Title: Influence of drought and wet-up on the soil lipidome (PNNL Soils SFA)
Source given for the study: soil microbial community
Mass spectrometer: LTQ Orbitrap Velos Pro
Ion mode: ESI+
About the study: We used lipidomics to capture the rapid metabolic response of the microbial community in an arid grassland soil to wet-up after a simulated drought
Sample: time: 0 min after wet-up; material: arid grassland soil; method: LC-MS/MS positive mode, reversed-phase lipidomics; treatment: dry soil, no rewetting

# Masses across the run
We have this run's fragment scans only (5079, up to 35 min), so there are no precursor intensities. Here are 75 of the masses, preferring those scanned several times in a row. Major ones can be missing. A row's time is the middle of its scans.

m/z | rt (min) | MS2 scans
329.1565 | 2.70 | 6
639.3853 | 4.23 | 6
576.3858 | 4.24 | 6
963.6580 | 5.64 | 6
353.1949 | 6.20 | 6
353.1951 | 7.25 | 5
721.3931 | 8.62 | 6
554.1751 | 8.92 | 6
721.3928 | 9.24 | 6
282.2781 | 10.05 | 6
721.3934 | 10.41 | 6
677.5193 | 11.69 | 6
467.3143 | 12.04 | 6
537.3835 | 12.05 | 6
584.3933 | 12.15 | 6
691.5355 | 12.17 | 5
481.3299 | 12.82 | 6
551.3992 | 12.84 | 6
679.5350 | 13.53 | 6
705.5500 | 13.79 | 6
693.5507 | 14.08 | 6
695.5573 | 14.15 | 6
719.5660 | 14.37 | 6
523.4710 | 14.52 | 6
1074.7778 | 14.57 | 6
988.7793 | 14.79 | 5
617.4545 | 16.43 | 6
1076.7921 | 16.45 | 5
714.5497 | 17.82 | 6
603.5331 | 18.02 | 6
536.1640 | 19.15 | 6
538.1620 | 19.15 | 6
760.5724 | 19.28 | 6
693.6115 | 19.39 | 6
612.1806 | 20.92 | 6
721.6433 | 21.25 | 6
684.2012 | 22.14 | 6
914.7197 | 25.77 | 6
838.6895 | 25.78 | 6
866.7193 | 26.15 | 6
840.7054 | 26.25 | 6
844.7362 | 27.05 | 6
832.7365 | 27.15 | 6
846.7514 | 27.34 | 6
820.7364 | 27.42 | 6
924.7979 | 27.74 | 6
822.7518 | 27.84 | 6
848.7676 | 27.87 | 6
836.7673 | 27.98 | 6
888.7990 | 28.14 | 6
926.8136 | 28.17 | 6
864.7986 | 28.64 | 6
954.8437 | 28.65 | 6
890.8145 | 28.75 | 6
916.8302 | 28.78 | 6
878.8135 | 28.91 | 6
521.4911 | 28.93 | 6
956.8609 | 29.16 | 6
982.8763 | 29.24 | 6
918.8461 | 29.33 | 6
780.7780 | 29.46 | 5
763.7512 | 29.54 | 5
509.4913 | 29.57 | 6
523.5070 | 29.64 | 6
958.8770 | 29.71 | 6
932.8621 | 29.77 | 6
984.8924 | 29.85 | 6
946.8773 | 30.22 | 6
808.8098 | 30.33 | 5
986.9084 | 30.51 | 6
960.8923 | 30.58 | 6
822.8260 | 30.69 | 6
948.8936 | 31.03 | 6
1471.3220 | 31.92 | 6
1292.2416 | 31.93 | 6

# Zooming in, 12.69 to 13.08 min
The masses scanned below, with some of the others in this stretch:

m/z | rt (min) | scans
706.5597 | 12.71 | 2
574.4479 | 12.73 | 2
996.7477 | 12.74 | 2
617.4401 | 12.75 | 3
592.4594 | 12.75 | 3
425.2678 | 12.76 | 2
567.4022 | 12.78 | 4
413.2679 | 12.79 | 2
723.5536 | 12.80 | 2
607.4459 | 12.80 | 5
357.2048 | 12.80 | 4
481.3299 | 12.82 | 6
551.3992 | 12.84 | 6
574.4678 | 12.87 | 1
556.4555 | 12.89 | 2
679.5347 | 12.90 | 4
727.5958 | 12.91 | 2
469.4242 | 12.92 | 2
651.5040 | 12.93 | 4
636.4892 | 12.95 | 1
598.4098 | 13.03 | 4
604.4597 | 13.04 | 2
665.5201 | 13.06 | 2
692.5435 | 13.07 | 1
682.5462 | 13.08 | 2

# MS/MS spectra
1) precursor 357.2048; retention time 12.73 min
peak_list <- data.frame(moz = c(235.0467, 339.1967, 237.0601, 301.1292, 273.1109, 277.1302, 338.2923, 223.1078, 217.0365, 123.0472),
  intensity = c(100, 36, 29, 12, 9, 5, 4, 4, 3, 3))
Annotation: The ion is C22H29O4+. This scan alone may not settle the call. Some main peaks are unassigned, so the spectrum may be mixed.

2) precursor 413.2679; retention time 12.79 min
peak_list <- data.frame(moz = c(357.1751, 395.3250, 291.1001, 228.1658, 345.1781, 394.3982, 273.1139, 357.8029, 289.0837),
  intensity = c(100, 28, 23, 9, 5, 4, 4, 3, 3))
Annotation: Best ion formula, uncertain: C26H37O4+. This scan alone may not settle the call. Some main peaks are unassigned, so the spectrum may be mixed.

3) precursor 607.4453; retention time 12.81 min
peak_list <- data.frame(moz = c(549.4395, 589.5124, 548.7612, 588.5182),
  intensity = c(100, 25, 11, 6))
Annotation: Ranked ion formulas (unconfirmed): C38H59N2O4+, score 0.12. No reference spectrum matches.

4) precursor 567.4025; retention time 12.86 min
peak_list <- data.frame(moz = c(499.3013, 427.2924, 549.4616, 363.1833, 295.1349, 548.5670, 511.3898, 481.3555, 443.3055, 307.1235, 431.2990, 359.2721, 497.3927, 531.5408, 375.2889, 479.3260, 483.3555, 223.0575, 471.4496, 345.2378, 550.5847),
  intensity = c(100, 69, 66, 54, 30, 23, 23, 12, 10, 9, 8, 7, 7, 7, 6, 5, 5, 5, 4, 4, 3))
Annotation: The ion is C36H55O5+. This scan alone may not settle the call. Some main peaks are unassigned, so the spectrum may be mixed.

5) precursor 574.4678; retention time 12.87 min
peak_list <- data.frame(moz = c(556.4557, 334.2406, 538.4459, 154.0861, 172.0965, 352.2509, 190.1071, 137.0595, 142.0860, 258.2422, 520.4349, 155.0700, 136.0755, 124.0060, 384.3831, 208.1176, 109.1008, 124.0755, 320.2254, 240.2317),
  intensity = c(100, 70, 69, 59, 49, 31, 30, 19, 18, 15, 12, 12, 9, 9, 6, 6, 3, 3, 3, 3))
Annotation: Best ion formula, uncertain: C32H64NO7+.
Peak assignments: m/z 136.0755 C8H10NO+; m/z 137.0595 C8H9O2+; m/z 142.0860 C7H12NO2+; m/z 154.0861 C8H12NO2+; m/z 155.0700 C8H11O3+; m/z 172.0965 C8H14NO3+; m/z 190.1071 C8H16NO4+; m/z 208.1176 C8H18NO5+; m/z 258.2422 C15H32NO2+; m/z 384.3831 C24H50NO2+; m/z 520.4349 C32H58NO4+ (3 H2O lost); m/z 538.4459 C32H60NO5+ (2 H2O lost); m/z 556.4557 C32H62NO6+ (H2O lost)

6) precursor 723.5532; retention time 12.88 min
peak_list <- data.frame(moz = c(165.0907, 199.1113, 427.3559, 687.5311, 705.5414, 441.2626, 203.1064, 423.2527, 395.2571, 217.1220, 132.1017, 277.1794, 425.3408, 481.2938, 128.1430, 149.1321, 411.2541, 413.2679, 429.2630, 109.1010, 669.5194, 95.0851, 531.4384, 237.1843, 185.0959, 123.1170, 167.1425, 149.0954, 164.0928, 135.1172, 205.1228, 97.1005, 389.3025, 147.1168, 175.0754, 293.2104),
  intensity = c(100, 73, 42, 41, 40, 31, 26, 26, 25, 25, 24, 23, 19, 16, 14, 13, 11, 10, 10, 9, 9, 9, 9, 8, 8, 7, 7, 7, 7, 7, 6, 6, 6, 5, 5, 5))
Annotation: Ion C46H75O6+, likely [M+H]+ of C46H74O6; structure open.
Peak assignments: m/z 95.0851 C7H11+; m/z 97.1005 C7H13+; m/z 109.1010 C8H13+; m/z 123.1170 C9H15+; m/z 135.1172 C10H15+; m/z 147.1168 C11H15+; m/z 149.0954 C10H13O+; m/z 149.1321 C11H17+; m/z 165.0907 C10H13O2+; m/z 167.1425 C11H19O+; m/z 175.0754 C11H11O2+; m/z 185.0959 C13H13O+; m/z 199.1113 C14H15O+; m/z 203.1064 C13H15O2+; m/z 217.1220 C14H17O2+; m/z 237.1843 C15H25O2+; m/z 277.1794 C17H25O3+; m/z 293.2104 C18H29O3+; m/z 389.3025 C25H41O3+; m/z 395.2571 C26H35O3+; m/z 413.2679 C26H37O4+; m/z 423.2527 C27H35O4+; m/z 425.3408 C29H45O2+; m/z 427.3559 C29H47O2+; m/z 429.2630 C26H37O5+; m/z 441.2626 C27H37O5+; m/z 481.2938 C30H41O5+; m/z 531.4384 C34H59O4+; m/z 687.5311 C46H71O4+ (2 H2O lost); m/z 705.5414 C46H73O5+ (H2O lost)

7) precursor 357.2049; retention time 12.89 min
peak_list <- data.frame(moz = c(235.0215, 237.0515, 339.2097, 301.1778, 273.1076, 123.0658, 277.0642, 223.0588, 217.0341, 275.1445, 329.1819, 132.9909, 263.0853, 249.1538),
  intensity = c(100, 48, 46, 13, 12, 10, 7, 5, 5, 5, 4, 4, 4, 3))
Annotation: The ion is C22H29O4+. This scan alone may not settle the call. Some main peaks are unassigned, so the spectrum may be mixed.

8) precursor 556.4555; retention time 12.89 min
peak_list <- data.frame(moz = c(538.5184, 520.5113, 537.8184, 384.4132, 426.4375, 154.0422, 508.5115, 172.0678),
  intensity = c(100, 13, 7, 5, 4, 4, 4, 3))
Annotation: The ion is C32H62NO6+. This scan alone may not settle the call. Some main peaks are unassigned, so the spectrum may be mixed.

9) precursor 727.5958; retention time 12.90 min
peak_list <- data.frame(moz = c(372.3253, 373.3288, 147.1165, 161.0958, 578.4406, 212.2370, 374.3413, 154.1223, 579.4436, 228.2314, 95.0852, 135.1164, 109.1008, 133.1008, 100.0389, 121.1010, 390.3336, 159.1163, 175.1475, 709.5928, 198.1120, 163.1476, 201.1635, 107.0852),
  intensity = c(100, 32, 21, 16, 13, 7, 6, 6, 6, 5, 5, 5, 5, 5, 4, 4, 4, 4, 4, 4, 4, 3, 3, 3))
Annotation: Small ions: 154.1223 C9H16NO+, 147.1165 C11H15+, 95.0852 C7H11+. No formula scored well. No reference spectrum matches.

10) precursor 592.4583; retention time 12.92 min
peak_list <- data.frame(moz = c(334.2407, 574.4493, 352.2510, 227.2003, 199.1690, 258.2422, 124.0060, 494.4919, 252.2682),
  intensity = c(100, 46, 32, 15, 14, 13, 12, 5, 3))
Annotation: Tentatively CC(C)CCCCCCCCCCCC(O)C(CS(=O)(=O)O)NC(=O)C(O)CCCCCCCCCCC(C)C or a related isomer (C32H65NO6S, [M+H]+). Class: Fatty Acyls.
Peak assignments: m/z 124.0060 C2H6NO3S+; m/z 199.1690 C12H23O2+; m/z 227.2003 C14H27O2+; m/z 258.2422 C15H32NO2+; m/z 334.2407 C17H36NO3S+; m/z 352.2510 C17H38NO4S+; m/z 494.4919 C32H64NO2+ (H2O4S lost); m/z 574.4493 C32H64NO5S+ (H2O lost)
Possible structures for C32H65NO6S [M+H]+ (probability): 40% CC(C)CCCCCCCCCCCC(O)C(CS(=O)(=O)O)NC(=O)C(O)CCCCCCCCCCC(C)C; 10% CCCCCCCCCCCCCCC(O)C(CS(=O)(=O)O)NC(=O)C(O)CCCCCCCCCCCCC; 50% something else

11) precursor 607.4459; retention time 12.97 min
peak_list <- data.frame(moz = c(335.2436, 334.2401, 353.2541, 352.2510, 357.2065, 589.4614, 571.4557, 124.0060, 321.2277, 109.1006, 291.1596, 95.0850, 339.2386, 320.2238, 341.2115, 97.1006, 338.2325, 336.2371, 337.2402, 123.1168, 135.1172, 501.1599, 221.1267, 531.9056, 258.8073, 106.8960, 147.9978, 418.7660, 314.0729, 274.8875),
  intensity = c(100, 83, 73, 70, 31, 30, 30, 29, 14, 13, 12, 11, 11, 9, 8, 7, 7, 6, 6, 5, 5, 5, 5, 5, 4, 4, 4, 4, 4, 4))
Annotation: Small ions: 123.1168 C9H15+, 109.1006 C8H13+, 97.1006 C7H13+, 95.0850 C7H11+. No formula scored well. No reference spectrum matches.

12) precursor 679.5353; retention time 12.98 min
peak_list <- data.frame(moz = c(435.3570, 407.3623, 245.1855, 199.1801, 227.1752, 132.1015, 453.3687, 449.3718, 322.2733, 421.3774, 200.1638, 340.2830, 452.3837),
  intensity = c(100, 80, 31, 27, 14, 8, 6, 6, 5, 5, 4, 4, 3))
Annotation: Best ion formula, uncertain: C38H71N4O6+.
Peak assignments: m/z 132.1015 C6H14NO2+; m/z 199.1801 C11H23N2O+; m/z 200.1638 C11H22NO2+; m/z 227.1752 C12H23N2O2+; m/z 245.1855 C12H25N2O3+; m/z 322.2733 C20H36NO2+; m/z 340.2830 C20H38NO3+; m/z 407.3623 C25H47N2O2+; m/z 421.3774 C26H49N2O2+; m/z 435.3570 C26H47N2O3+; m/z 449.3718 C27H49N2O3+; m/z 453.3687 C26H49N2O4+

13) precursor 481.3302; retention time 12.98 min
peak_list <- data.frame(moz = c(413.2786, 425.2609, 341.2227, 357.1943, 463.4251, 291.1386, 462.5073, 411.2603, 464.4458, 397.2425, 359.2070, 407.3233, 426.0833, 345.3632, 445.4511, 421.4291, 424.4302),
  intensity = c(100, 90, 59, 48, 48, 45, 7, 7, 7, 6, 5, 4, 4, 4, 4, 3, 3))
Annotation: Best ion formula, uncertain: C31H45O4+. This scan alone may not settle the call. Some main peaks are unassigned, so the spectrum may be mixed.

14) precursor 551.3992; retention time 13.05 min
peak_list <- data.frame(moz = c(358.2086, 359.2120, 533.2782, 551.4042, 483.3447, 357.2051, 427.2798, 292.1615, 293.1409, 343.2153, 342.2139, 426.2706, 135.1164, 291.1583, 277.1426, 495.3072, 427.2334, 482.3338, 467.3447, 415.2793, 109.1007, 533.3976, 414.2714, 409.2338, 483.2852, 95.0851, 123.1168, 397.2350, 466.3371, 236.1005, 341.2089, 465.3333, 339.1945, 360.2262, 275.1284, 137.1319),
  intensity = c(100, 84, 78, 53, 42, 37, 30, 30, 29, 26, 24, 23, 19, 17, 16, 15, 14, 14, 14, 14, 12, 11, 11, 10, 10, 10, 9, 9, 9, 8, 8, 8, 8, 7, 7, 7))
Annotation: Best ion formula, uncertain: C36H53O4+. What was isolated is the M+2 isotope of that ion.

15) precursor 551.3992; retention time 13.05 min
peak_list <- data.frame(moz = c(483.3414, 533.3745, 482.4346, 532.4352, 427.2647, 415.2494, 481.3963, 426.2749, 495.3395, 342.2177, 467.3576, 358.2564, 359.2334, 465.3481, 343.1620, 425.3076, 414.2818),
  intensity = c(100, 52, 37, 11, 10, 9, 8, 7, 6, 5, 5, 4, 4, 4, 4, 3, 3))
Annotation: Best ion formula, uncertain: C36H53O4+. What was isolated is the M+2 isotope of that ion.

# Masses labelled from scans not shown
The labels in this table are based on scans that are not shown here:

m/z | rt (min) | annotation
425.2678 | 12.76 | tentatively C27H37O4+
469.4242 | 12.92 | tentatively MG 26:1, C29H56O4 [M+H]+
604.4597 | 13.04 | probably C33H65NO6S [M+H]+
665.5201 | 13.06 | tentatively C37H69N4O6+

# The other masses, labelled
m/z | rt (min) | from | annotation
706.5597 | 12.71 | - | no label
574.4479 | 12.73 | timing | probably [M+H-H2O]+ of the molecule that gives 592.4594 (C32H65NO6S)
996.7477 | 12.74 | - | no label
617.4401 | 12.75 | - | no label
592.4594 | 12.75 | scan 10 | tentatively CC(C)CCCCCCCCCCCC(O)C(CS(=O)(=O)O)NC(=O)C(O)CCCCCCCCCCC(C)C or an isomer, C32H65NO6S [M+H]+
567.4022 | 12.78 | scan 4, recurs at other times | probably C36H55O5+ (the spectrum may be mixed) (perhaps background, or a peak's tail)
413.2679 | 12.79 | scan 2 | tentatively C26H37O4+ (the spectrum may be mixed)
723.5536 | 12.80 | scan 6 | probably C46H74O6 [M+H]+
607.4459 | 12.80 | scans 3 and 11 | no label
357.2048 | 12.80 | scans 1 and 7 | probably C22H29O4+ (the spectrum may be mixed)
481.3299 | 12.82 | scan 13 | tentatively C31H45O4+ (the spectrum may be mixed)
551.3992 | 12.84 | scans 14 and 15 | perhaps an isotope peak of C36H53O4+
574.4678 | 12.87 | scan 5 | tentatively C32H64NO7+
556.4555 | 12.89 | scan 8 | probably C32H62NO6+ (the spectrum may be mixed)
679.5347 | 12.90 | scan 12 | tentatively C38H71N4O6+
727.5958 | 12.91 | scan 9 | no label
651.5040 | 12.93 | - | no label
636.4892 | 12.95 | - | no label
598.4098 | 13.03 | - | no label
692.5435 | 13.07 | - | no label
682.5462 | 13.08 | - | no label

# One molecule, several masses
- At 12.75 min, 2 masses probably come from one molecule, tentatively CC(C)CCCCCCCCCCCC(O)C(CS(=O)(=O)O)NC(=O)C(O)CCCCCCCCCCC(C)C or an isomer (C32H65NO6S): 592.4594 [M+H]+ and 574.4479 [M+H-H2O]+.